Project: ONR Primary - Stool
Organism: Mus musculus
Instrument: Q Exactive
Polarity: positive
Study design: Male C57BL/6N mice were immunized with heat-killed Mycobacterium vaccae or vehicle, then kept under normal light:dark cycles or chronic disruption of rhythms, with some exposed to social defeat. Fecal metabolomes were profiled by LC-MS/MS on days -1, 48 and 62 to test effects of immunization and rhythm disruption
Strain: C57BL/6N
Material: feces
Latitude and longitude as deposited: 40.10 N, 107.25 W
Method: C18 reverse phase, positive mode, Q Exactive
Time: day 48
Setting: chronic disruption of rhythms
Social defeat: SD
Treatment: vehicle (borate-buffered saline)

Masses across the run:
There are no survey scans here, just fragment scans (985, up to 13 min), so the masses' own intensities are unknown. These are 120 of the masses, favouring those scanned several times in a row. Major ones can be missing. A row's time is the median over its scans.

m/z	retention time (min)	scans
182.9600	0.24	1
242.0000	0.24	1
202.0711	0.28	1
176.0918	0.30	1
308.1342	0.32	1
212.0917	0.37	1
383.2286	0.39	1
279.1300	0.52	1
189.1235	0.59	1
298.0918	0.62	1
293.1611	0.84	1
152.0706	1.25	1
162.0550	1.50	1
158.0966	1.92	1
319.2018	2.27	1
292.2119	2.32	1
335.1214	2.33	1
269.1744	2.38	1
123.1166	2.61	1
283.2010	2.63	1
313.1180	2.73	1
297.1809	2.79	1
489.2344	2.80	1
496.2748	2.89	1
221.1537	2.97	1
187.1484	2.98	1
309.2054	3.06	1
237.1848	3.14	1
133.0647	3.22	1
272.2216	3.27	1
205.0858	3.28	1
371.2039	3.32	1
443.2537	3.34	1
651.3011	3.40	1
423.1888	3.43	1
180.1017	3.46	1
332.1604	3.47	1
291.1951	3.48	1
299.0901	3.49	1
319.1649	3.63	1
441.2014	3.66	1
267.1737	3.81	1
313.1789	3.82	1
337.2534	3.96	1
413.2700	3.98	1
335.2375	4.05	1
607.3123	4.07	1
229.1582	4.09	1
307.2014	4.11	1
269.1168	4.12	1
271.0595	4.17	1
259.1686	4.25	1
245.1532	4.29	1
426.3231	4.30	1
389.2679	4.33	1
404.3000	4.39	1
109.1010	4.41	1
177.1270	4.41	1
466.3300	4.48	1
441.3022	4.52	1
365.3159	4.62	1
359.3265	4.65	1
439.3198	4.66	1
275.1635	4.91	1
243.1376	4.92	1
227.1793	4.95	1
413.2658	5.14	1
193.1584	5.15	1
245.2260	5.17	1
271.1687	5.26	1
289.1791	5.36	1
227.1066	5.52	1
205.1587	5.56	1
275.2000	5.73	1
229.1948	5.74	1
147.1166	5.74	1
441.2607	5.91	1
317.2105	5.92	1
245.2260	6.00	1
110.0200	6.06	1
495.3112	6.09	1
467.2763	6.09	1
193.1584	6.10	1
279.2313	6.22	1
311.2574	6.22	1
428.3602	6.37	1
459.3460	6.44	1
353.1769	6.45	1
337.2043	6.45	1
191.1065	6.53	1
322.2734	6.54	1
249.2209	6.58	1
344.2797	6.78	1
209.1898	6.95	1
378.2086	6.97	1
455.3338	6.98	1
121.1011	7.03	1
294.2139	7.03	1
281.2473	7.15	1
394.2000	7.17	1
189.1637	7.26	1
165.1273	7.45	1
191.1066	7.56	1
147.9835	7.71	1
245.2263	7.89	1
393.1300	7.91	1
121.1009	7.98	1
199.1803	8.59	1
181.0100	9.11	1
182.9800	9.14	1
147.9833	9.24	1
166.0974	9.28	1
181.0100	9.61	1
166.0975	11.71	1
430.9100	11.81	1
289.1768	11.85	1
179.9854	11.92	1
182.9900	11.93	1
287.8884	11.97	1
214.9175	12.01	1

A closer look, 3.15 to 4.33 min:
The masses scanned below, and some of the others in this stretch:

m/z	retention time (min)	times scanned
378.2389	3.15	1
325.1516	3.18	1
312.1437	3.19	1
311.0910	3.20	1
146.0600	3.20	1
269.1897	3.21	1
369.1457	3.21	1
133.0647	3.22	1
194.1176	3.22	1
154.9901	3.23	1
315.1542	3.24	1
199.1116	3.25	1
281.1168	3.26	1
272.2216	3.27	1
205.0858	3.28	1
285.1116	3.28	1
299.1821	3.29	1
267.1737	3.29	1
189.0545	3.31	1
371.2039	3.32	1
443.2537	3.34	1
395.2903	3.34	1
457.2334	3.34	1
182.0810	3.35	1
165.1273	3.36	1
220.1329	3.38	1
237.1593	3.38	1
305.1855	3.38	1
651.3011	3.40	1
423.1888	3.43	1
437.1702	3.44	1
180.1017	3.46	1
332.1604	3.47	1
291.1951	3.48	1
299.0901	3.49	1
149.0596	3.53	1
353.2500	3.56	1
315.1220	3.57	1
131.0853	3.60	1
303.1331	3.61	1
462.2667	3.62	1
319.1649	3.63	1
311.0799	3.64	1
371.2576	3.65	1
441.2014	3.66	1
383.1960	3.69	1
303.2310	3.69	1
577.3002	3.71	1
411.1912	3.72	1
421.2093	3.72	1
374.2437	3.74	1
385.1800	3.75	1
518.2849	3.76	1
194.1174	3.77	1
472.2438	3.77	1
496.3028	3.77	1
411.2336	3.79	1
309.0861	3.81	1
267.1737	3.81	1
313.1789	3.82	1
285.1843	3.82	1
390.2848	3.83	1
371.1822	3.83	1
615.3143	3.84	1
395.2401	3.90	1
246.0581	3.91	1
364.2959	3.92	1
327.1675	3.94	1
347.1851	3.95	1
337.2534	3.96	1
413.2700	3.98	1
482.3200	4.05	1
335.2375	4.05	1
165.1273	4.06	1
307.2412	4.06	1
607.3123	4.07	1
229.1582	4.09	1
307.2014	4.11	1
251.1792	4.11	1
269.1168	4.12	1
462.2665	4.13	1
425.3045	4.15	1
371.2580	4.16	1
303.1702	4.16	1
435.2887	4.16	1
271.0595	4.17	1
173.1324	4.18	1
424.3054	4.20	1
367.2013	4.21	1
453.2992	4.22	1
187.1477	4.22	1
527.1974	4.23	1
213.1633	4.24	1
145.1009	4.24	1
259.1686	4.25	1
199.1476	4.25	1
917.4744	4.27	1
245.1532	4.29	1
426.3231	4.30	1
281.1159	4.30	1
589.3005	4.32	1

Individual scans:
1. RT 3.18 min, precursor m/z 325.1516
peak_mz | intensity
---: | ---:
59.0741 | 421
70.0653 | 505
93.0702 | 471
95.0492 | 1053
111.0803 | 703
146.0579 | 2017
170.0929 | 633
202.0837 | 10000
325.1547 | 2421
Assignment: Ion formula C17H22N2NaO3+; adduct and structure open. A better scan would help confirm this. Confidence 0.91.
Peaks:
- 325.1547 = C17H22N2NaO3+ (precursor)
- 202.0837 = C10H13NNaO2+
- 146.0579 = C7H9NNaO+
- 111.0803 = C7H11O+
- 95.0492 = C6H7O+
- 93.0702 = C7H9+
- 70.0653 = C4H8N+

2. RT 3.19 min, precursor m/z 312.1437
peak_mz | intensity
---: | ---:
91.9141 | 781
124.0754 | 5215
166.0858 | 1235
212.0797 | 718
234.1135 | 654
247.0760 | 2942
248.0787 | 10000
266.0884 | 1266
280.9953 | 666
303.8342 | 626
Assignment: Ion formula C15H22NO6+; adduct and structure open. A better scan would help confirm this.

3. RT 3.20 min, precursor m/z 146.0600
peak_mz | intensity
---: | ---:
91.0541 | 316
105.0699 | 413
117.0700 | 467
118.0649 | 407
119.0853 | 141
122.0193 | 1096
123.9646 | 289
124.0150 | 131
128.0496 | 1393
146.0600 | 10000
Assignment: Ion formula C9H8NO+; adduct and structure open.

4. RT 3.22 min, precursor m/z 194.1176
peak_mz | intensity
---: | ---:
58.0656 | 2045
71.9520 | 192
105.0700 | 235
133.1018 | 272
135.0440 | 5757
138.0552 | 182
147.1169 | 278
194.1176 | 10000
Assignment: Tentatively (4-carboxyphenyl)methyl-trimethylazanium, C[N+](C)(C)Cc1ccc(C(=O)O)cc1 (C11H16NO2, [M]+). Confidence 0.56.
Peaks:
- 194.1176 = C11H16NO2+ (precursor)
- 135.0440 = C8H7O2+
- 133.1018 = C10H13+
- 105.0700 = C8H9+
- 58.0656 = C3H8N+
Possible structures for C11H16NO2 [M]+ (probability):
- (4-carboxyphenyl)methyl-trimethylazanium, C[N+](C)(C)Cc1ccc(C(=O)O)cc1 0.56
- (3-carboxyphenyl)methyl-trimethylazanium, C[N+](C)(C)Cc1cccc(C(=O)O)c1 0.06
- other 0.38

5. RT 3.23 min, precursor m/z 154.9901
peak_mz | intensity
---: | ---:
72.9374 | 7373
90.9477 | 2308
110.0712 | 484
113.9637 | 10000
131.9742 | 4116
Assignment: Likely inorganic or metal-containing ion. Confidence 0.80.

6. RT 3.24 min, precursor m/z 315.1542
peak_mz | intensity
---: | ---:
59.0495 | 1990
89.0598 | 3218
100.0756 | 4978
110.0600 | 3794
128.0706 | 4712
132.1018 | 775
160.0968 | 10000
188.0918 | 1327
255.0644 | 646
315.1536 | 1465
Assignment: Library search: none. Tentative formulas, best first: C14H23N2O6+, score 0.72. Top candidate: [M+H]+ of C14H22N2O6. Under C14H23N2O6+: fragments: 188.0918 C8H14NO4+, 160.0968 C7H14NO3+, 132.1018 C6H14NO2+, 128.0706 C6H10NO2+, 110.0600 C6H8NO+, 100.0756 C5H10NO+, 89.0598 C4H9O2+, 59.0495 C3H7O+.

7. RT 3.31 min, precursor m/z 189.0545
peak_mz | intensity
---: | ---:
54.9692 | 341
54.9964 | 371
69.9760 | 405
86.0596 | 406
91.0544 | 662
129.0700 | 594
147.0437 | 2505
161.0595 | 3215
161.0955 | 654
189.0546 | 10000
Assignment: Ion formula C11H9O3+; adduct and structure open. Confidence 0.98.
Peaks:
- 189.0546 = C11H9O3+ (precursor)
- 161.0595 = C10H9O2+
- 147.0437 = C9H7O2+
- 91.0544 = C7H7+

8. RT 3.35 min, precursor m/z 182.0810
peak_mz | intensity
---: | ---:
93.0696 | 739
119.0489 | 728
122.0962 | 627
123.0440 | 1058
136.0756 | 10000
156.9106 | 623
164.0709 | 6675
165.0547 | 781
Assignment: Likely formula C9H11NO3 ([M+H]+, ion C9H12NO3+). A better scan would help confirm this. Confidence 0.91.
Peaks:
- 165.0547 = C9H9O3+
- 164.0709 = C9H10NO2+
- 136.0756 = C8H10NO+
- 123.0440 = C7H7O2+
- 119.0489 = C8H7O+
- 93.0696 = C7H9+
Possible structures for C9H11NO3 [M+H]+ (probability):
- 3-Hydroxyphenylalanine, NC(Cc1cccc(O)c1)C(=O)O 0.10
- other 0.90

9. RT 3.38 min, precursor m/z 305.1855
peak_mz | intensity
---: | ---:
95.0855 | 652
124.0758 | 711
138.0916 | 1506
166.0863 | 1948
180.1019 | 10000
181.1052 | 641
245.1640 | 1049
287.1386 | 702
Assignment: Ion formula C17H25N2O3+; adduct and structure open. Confidence 0.98.
Peaks:
- 245.1640 = C15H21N2O+
- 180.1019 = C10H14NO2+
- 166.0863 = C9H12NO2+
- 138.0916 = C8H12NO+
- 124.0758 = C7H10NO+
- 95.0855 = C7H11+

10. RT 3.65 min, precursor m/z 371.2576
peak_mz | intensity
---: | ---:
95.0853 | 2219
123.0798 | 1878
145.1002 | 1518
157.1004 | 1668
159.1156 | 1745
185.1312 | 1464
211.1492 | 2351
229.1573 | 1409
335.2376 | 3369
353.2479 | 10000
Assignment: Likely formula C24H38O5 ([M+H-2H2O]+, ion C24H35O3+). Confidence 0.78. Class: Steroids and steroid derivatives.
Peaks:
- 353.2479 = C24H33O2+
- 335.2376 = C24H31O+
- 157.1004 = C12H13+
- 145.1002 = C11H13+
- 123.0798 = C8H11O+
- 95.0853 = C7H11+
Possible structures for C24H38O5 [M+H-2H2O]+ (probability):
- CC(CCC(=O)O)C1CCC2C3C(=CC(O)C12C)C1(C)CCC(O)CC1CC3O 0.12
- CC(CCC(=O)O)C1CCC2C3C(=O)C(O)C4CC(O)CCC4(C)C3CCC12C 0.10
- CC(CCC(=O)O)C1CCC2C3C(O)C=C4CC(O)CCC4(C)C3C(O)CC12C 0.03
- other 0.75

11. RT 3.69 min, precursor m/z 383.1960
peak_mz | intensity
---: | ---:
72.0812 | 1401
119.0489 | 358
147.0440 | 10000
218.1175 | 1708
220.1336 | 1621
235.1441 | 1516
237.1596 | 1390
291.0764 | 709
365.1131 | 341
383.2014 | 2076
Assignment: Likely formula C22H26N2O4 ([M+H]+, ion C22H27N2O4+). Confidence 0.88.
Peaks:
- 237.1596 = C13H21N2O2+
- 235.1441 = C13H19N2O2+
- 220.1336 = C13H18NO2+
- 218.1175 = C13H16NO2+
- 147.0440 = C9H7O2+
- 72.0812 = C4H10N+
Possible structures for C22H26N2O4 [M+H]+ (probability):
- O=C(C=Cc1ccc(O)cc1)NCCCCNC(=O)CCc1ccc(O)cc1 (in silico) 0.16
- other 0.84

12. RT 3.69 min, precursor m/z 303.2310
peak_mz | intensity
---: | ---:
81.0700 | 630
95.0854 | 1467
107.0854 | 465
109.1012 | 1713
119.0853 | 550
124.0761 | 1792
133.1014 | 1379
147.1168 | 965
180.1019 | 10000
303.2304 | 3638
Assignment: Ion formula C20H31O2+; adduct and structure open. A better scan would help confirm this. Much of the strong signal is not assigned to this ion.

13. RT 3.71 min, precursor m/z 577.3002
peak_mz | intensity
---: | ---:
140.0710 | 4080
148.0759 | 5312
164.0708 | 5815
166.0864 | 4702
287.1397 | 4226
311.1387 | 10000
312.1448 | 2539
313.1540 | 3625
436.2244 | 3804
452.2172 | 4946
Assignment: Ion formula probably C32H41N4O6+. Confidence 0.58.
Peaks:
- 452.2172 = C25H30N3O5+
- 313.1540 = C18H21N2O3+
- 311.1387 = C18H19N2O3+
- 287.1397 = C16H19N2O3+
- 166.0864 = C9H12NO2+
- 164.0708 = C9H10NO2+
- 148.0759 = C9H10NO+
- 140.0710 = C7H10NO2+

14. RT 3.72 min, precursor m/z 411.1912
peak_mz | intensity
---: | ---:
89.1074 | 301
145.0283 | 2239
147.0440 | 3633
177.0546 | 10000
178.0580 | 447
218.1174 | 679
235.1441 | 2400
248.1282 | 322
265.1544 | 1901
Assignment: Likely COc1cc(C=CC(=O)NCCCCNC(=O)C=Cc2ccc(O)cc2)ccc1O (C23H26N2O5, [M+H]+). Confidence 0.73. Class: Cinnamic acids and derivatives.
Peaks:
- 265.1544 = C14H21N2O3+
- 235.1441 = C13H19N2O2+ (*NCCCCNC(=O)C=Cc1ccc(O)cc1)
- 218.1174 = C13H16NO2+ (*CCCCNC(=O)C=Cc1ccc(O)cc1)
- 177.0546 = C10H9O3+ feruloyl acylium
- 147.0440 = C9H7O2+ coumaroyl acylium
- 145.0283 = C9H5O2+
Possible structures for C23H26N2O5 [M+H]+ (probability):
- COc1cc(C=CC(=O)NCCCCNC(=O)C=Cc2ccc(O)cc2)ccc1O 0.73
- Coumaroyl feruloylputrescine, COc1cc(C=CC(=O)N(CCCCN)C(=O)C=Cc2ccc(O)cc2)ccc1O 0.04
- other 0.23

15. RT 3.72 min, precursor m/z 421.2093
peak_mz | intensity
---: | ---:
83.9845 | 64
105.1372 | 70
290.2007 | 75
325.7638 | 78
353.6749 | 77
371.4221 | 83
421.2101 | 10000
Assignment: Ion formula probably C23H30N2NaO4+. A better scan would help confirm this.

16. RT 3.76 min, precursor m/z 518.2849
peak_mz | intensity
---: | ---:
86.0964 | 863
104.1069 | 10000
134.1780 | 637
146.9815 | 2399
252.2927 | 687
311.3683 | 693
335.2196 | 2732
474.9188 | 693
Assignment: Likely formula C23H46NO8P ([M+Na]+, ion C23H46NNaO8P+). Confidence 0.80. Class: Glycerophospholipids.
Peaks:
- 335.2196 = C18H32NaO4+
- 146.9815 = C2H5NaO4P+
- 104.1069 = C5H14NO+
- 86.0964 = C5H12N+

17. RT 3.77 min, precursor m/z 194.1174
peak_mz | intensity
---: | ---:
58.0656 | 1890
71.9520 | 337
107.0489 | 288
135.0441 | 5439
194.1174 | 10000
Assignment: Tentatively (4-carboxyphenyl)methyl-trimethylazanium, C[N+](C)(C)Cc1ccc(C(=O)O)cc1 (C11H16NO2, [M]+). Confidence 0.58.
Peaks:
- 194.1174 = C11H16NO2+ (precursor)
- 135.0441 = C8H7O2+
- 107.0489 = C7H7O+
- 58.0656 = C3H8N+
Possible structures for C11H16NO2 [M]+ (probability):
- (4-carboxyphenyl)methyl-trimethylazanium, C[N+](C)(C)Cc1ccc(C(=O)O)cc1 0.58
- (3-carboxyphenyl)methyl-trimethylazanium, C[N+](C)(C)Cc1cccc(C(=O)O)c1 0.06
- other 0.36

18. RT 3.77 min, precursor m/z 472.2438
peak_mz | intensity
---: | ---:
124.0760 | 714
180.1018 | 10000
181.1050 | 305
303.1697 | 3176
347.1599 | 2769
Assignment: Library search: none. Tentative formulas, best first: C25H34N3O6+, score 0.43. Fragments with one fitting formula: 124.0760 C7H10NO+.

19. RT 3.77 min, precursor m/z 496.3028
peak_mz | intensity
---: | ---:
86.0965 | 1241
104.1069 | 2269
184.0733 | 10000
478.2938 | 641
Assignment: Appears at about the same time as scan 16, and together they fit one molecule, C23H46NO8P, as [M+Na]+ there and [M+H]+ here. [M+H]+ of PC 15:0, C23H46NO8P. Confidence 0.94.
Peaks:
- 478.2938 = C23H45NO7P+
- 184.0733 = C5H15NO4P+
- 104.1069 = C5H14NO+
- 86.0965 = C5H12N+

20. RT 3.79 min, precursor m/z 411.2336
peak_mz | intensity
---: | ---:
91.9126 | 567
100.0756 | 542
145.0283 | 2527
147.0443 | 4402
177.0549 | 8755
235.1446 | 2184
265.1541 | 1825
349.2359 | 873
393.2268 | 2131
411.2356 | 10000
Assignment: Ion formula probably C20H36NaO7+. A better scan would help confirm this. Confidence 0.69.
Peaks:
- 411.2356 = C20H36NaO7+ (precursor)
- 349.2359 = C19H34NaO4+
- 177.0549 = C10H9O3+
- 147.0443 = C9H7O2+
- 145.0283 = C9H5O2+

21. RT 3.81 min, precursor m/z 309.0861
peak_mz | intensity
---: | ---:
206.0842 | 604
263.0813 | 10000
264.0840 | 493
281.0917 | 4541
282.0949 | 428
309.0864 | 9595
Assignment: Likely Flazin, O=C(O)c1cc2c([nH]c3ccccc32)c(-c2ccc(CO)o2)n1 (C17H12N2O4, [M+H]+). Confidence 0.75.
Peaks:
- 309.0864 = C17H13N2O4+ (precursor)
- 281.0917 = C16H13N2O3+
- 263.0813 = C16H11N2O2+
Possible structures for C17H12N2O4 [M+H]+ (probability):
- Flazin, O=C(O)c1cc2c([nH]c3ccccc32)c(-c2ccc(CO)o2)n1 0.75
- other 0.25

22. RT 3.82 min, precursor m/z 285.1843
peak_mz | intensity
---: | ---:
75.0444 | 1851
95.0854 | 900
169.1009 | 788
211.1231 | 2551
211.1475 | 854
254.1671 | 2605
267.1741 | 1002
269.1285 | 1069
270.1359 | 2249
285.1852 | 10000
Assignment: Probably not a sample metabolite as such: calcium adduct ion, CaC13H29N2O2+. Confidence 0.53.

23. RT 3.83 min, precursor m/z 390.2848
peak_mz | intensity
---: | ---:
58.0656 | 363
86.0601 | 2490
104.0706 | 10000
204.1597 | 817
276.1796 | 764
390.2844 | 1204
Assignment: Ion formula probably C20H40NO6+. Another ion of the same compound would help confirm this. Confidence 0.71.
Peaks:
- 390.2844 = C20H40NO6+ (precursor)
- 276.1796 = C13H26NO5+
- 204.1597 = C10H22NO3+

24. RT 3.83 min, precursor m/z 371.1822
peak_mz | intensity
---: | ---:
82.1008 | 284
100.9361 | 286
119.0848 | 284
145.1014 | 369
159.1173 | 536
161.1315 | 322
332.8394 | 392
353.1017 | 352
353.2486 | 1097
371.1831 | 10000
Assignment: Ion formula probably C20H28NaO5+.

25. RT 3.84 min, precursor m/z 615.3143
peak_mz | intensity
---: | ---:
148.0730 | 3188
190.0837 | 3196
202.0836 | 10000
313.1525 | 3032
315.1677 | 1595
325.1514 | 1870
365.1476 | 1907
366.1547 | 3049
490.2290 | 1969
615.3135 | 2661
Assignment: Tentatively Urobilinogen, CCC1=C(C)C(Cc2[nH]c(Cc3[nH]c(CC4NC(=O)C(C)=C4CC)c(C)c3CCC(=O)O)c(CCC(=O)O)c2C)NC1=O (C33H44N4O6, [M+Na]+). Confidence 0.64. Class: Tetrapyrroles and derivatives.
Peaks:
- 615.3135 = C33H44N4NaO6+ (precursor)
- 365.1476 = C19H22N2NaO4+
- 315.1677 = C16H24N2NaO3+
- 313.1525 = C16H22N2NaO3+
- 202.0836 = C10H13NNaO2+
- 190.0837 = C9H13NNaO2+
- 148.0730 = C7H11NNaO+
Possible structures for C33H44N4O6 [M+Na]+ (probability):
- Urobilinogen, CCC1=C(C)C(Cc2[nH]c(Cc3[nH]c(CC4NC(=O)C(C)=C4CC)c(C)c3CCC(=O)O)c(CCC(=O)O)c2C)NC1=O 0.64
- CCC1=C(C)C(Cc2[nH]c(Cc3[nH]c(CC4NC(=O)C(CC)=C4C)c(C)c3CCC(=O)O)c(CCC(=O)O)c2C)NC1=O 0.04
- other 0.32

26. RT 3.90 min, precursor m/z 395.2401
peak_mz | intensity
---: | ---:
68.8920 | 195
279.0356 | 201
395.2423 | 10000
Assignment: Ion formula probably C20H36NaO6+. A better scan would help confirm this.

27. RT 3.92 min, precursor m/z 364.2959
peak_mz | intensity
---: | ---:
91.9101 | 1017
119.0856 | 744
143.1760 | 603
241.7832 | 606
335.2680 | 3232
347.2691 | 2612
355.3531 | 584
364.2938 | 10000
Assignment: Ion formula probably C21H38N3O2+.

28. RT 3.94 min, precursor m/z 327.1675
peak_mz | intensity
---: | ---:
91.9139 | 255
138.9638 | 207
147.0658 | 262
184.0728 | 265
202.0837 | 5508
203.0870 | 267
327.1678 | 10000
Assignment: Ion formula probably C17H24N2NaO3+. Confidence 0.69.
Peaks:
- 327.1678 = C17H24N2NaO3+ (precursor)
- 202.0837 = C10H13NNaO2+

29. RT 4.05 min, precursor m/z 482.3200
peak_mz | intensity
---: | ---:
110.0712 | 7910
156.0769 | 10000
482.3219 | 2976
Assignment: Ion formula probably C25H44N3O6+. A better scan would help confirm this. Confidence 0.69.
Peaks:
- 482.3219 = C25H44N3O6+ (precursor)
- 156.0769 = C6H10N3O2+
- 110.0712 = C5H8N3+

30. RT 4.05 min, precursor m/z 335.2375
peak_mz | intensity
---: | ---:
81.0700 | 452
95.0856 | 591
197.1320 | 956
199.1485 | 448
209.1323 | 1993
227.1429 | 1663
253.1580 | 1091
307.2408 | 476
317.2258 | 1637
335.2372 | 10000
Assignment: Ion formula probably C24H31O+. Confidence 0.85.
Peaks:
- 335.2372 = C24H31O+ (precursor)
- 317.2258 = C24H29+
- 253.1580 = C18H21O+
- 227.1429 = C16H19O+
- 209.1323 = C16H17+
- 199.1485 = C15H19+
- 197.1320 = C15H17+
- 95.0856 = C7H11+
- 81.0700 = C6H9+

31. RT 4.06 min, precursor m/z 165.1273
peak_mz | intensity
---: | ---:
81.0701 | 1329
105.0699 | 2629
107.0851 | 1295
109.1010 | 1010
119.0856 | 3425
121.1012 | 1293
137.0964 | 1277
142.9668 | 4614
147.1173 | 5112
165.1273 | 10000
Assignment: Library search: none. Formula: undetermined. Mass differences fit H2O to 147.1173, C2H4 to 137.0964, C2H6O to 119.0856. Fragments with one fitting formula: 147.1173 C11H15+, 137.0964 C9H13O+, 121.1012 C9H13+, 119.0856 C9H11+, 109.1010 C8H13+, 107.0851 C8H11+, 105.0699 C8H9+, 81.0701 C6H9+.

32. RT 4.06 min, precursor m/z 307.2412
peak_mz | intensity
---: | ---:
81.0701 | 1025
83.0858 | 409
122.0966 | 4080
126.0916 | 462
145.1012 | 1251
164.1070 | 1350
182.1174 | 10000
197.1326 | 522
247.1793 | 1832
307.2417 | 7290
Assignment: Ion formula C23H31+; adduct and structure open. May be an in-source fragment. Much of the strong signal is not assigned to this ion.

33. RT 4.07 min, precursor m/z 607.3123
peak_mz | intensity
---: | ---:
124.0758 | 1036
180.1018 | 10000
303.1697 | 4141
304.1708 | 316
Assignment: Ion formula probably C33H43N4O7+. Confidence 0.72.
Peaks:
- 303.1697 = C17H23N2O3+
- 180.1018 = C10H14NO2+
- 124.0758 = C7H10NO+

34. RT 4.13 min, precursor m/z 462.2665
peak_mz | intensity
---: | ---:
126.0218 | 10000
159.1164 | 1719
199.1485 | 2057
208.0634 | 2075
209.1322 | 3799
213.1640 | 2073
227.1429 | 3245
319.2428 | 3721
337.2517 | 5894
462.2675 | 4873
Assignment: Ion formula probably C26H40NO4S+. Confidence 0.64.
Peaks:
- 462.2675 = C26H40NO4S+ (precursor)
- 337.2517 = C24H33O+
- 319.2428 = C24H31+
- 227.1429 = C16H19O+
- 213.1640 = C16H21+
- 209.1322 = C16H17+
- 208.0634 = C7H14NO4S+
- 199.1485 = C15H19+
- 159.1164 = C12H15+
- 126.0218 = C2H8NO3S+

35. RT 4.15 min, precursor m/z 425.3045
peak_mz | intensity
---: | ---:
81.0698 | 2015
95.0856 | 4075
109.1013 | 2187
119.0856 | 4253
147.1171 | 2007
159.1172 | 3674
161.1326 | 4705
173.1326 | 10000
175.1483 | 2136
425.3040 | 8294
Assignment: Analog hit: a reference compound | COC(=O)C1(C)CCC2(C)CCC3(C)C(=C2C1)CC(=O)C1C2(C)CCC(=O)C(C)(C)C2CCC13C | [M+H]+ | delta -58.0419 | -C3H6O. Ion C28H41O3+, neutral C28H40O3. Treat the relationship as a lead only.
Peaks:
- 425.3040 = C28H41O3+ (precursor)
- 175.1483 = C13H19+
- 173.1326 = C13H17+
- 161.1326 = C12H17+
- 159.1172 = C12H15+
- 147.1171 = C11H15+
- 119.0856 = C9H11+
- 109.1013 = C8H13+
- 95.0856 = C7H11+
- 81.0698 = C6H9+

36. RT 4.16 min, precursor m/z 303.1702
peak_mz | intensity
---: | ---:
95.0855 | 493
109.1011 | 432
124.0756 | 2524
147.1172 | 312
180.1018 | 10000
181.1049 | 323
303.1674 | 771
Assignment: Ion formula probably C17H23N2O3+. Confidence 0.53.
Peaks:
- 303.1674 = C17H23N2O3+ (precursor)
- 180.1018 = C10H14NO2+
- 124.0756 = C7H10NO+
- 109.1011 = C8H13+
- 95.0855 = C7H11+

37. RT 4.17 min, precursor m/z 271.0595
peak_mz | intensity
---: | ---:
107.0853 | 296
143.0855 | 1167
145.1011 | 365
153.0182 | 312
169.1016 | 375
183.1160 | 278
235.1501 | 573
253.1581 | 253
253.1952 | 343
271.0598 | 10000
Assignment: Ion formula C15H11O5+; adduct and structure open. A better scan would help confirm this.

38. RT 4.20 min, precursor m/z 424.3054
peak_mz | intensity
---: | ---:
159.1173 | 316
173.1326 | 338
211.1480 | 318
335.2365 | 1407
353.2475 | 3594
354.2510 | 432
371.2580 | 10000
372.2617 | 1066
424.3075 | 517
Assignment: Likely 3-Dehydrocholic acid, CC(CCC(=O)O)C1CCC2C3C(O)CC4CC(=O)CCC4(C)C3CC(O)C12C or a close isomer (C24H38O5, [M+NH4]+). Confidence 0.88. Class: Steroids and steroid derivatives.
Peaks:
- 424.3075 = C24H42NO5+ (precursor)
- 371.2580 = C24H35O3+
- 353.2475 = C24H33O2+
- 335.2365 = C24H31O+
Possible structures for C24H38O5 [M+NH4]+ (probability):
- 3-Dehydrocholic acid, CC(CCC(=O)O)C1CCC2C3C(O)CC4CC(=O)CCC4(C)C3CC(O)C12C 0.39
- other 0.61

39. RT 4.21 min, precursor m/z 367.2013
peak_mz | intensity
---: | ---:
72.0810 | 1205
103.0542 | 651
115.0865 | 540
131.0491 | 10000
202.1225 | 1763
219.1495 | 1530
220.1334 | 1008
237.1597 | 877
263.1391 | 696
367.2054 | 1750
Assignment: Likely formula C22H26N2O3 ([M+H]+, ion C22H27N2O3+). Confidence 0.89.
Peaks:
- 367.2054 = C22H27N2O3+ (precursor)
- 263.1391 = C14H19N2O3+
- 237.1597 = C13H21N2O2+
- 220.1334 = C13H18NO2+
- 219.1495 = C13H19N2O+
- 202.1225 = C13H16NO+
- 131.0491 = C9H7O+
- 115.0865 = C5H11N2O+
- 103.0542 = C8H7+
- 72.0810 = C4H10N+
Possible structures for C22H26N2O3 [M+H]+ (probability):
- O=C(C=Cc1ccccc1)NCCCCNC(=O)CCc1ccc(O)cc1 (in silico) 0.13
- O=C(C=Cc1ccccc1)NCCCCNC(=O)C(O)Cc1ccccc1 (in silico) 0.05
- other 0.82

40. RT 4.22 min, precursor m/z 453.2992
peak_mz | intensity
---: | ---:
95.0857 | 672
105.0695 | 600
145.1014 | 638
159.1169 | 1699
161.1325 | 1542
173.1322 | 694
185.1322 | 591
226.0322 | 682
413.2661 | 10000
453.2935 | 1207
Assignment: Ion formula C29H41O4+; adduct and structure open. A better scan would help confirm this.

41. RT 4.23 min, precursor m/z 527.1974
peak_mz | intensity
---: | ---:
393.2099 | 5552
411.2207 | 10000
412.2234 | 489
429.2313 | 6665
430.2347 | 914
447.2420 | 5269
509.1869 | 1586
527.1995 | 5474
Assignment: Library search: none. Formula: undetermined. Mass differences fit H2O to 509.1869, SO3 to 447.2420.

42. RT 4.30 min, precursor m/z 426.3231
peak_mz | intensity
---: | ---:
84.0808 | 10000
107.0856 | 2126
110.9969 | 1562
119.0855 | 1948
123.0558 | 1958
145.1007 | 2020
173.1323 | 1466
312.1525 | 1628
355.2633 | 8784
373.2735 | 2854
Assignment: Ion formula probably C24H44NO5+. A better scan would help confirm this. Confidence 0.73.
Peaks:
- 373.2735 = C24H37O3+
- 355.2633 = C24H35O2+
- 173.1323 = C13H17+
- 145.1007 = C11H13+
- 119.0855 = C9H11+
- 107.0856 = C8H11+

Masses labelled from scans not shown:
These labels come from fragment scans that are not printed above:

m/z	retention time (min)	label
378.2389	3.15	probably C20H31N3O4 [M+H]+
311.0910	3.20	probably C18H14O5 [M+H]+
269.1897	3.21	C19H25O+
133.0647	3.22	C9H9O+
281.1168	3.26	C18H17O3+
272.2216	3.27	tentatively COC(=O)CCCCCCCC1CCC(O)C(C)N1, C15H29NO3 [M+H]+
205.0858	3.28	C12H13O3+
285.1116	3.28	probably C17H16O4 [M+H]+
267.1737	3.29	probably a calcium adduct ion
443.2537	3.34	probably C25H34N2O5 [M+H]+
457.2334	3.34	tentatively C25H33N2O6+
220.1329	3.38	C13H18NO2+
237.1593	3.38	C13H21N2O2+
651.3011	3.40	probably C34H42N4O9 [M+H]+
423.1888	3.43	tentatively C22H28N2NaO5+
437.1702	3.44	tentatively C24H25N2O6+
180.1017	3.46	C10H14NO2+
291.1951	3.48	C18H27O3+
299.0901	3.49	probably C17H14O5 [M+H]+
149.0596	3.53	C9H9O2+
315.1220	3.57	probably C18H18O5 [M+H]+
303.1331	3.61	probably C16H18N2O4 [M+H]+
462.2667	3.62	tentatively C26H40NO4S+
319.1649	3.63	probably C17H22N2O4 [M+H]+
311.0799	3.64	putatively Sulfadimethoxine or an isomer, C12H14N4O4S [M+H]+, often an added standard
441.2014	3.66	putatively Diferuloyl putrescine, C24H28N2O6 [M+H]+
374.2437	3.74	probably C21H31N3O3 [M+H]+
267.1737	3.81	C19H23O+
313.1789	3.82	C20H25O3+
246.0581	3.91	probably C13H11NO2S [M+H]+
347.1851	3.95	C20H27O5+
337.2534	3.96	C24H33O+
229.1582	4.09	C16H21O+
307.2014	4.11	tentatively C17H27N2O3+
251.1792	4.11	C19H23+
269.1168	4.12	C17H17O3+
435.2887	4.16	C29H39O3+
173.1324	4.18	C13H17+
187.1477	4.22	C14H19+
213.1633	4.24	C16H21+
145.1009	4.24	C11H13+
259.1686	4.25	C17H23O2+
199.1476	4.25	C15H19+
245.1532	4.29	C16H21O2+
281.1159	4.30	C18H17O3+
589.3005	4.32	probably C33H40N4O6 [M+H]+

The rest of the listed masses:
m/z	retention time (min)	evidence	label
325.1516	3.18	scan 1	probably C17H22N2NaO3+
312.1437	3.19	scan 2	probably C15H22NO6+
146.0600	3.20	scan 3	probably C9H8NO+
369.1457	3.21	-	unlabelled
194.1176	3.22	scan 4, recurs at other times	tentatively (4-carboxyphenyl)methyl-trimethylazanium, C11H16NO2 [M]+, usually a lab contaminant (perhaps background, or a peak's tail)
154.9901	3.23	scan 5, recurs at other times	probably an inorganic or metal-containing ion (perhaps background, or a peak's tail)
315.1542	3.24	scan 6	unlabelled
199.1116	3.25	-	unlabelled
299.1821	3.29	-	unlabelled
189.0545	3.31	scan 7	C11H9O3+
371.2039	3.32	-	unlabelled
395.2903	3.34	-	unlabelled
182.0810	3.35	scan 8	probably C9H11NO3 [M+H]+
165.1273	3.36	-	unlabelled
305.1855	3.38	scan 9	C17H25N2O3+
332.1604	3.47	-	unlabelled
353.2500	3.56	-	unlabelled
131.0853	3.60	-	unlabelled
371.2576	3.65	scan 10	probably C24H38O5 [M+H-2H2O]+
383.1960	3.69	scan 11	probably C22H26N2O4 [M+H]+
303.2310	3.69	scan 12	probably C20H31O2+ (the spectrum may be mixed)
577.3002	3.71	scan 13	tentatively C32H41N4O6+
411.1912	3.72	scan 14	likely COc1cc(C=CC(=O)NCCCCNC(=O)C=Cc2ccc(O)cc2)ccc1O, C23H26N2O5 [M+H]+
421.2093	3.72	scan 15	tentatively C23H30N2NaO4+
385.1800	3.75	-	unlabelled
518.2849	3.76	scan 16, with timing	probably [M+Na]+ of the molecule that gives 496.3028 (PC 15:0)
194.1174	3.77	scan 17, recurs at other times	tentatively (4-carboxyphenyl)methyl-trimethylazanium, C11H16NO2 [M]+, usually a lab contaminant (perhaps background, or a peak's tail)
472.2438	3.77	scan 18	unlabelled
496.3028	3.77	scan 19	PC 15:0, C23H46NO8P [M+H]+
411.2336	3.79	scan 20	tentatively C20H36NaO7+
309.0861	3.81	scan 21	likely Flazin, C17H12N2O4 [M+H]+
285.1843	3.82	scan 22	probably a calcium adduct ion
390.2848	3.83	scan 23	tentatively C20H40NO6+
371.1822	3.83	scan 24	tentatively C20H28NaO5+
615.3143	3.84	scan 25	tentatively Urobilinogen, C33H44N4O6 [M+Na]+
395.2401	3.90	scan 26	tentatively C20H36NaO6+
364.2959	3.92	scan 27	tentatively C21H38N3O2+
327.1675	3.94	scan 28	tentatively C17H24N2NaO3+
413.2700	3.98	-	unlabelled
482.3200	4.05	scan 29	tentatively C25H44N3O6+
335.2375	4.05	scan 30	tentatively C24H31O+
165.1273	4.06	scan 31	unlabelled
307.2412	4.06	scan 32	probably C23H31+ (the spectrum may be mixed)
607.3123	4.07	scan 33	tentatively C33H43N4O7+
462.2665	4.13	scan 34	tentatively C26H40NO4S+
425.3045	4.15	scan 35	probably C28H40O3 [M+H]+
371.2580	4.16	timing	probably [M+H-2H2O]+ of the molecule that gives 424.3054 (likely 3-Dehydrocholic acid or an isomer)
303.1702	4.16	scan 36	tentatively C17H23N2O3+
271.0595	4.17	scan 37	probably C15H11O5+
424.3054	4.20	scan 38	likely 3-Dehydrocholic acid or an isomer, C24H38O5 [M+NH4]+
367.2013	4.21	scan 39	probably C22H26N2O3 [M+H]+
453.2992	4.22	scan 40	probably C29H41O4+
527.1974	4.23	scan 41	unlabelled
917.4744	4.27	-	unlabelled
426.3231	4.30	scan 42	tentatively C24H44NO5+

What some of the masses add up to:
- At 3.77 min, 2 masses probably come from one molecule, PC 15:0 (C23H46NO8P): 496.3028 [M+H]+ and 518.2849 [M+Na]+.
- At 4.20 min, 2 masses probably come from one molecule, likely 3-Dehydrocholic acid or an isomer (C24H38O5): 424.3054 [M+NH4]+ and 371.2580 [M+H-2H2O]+.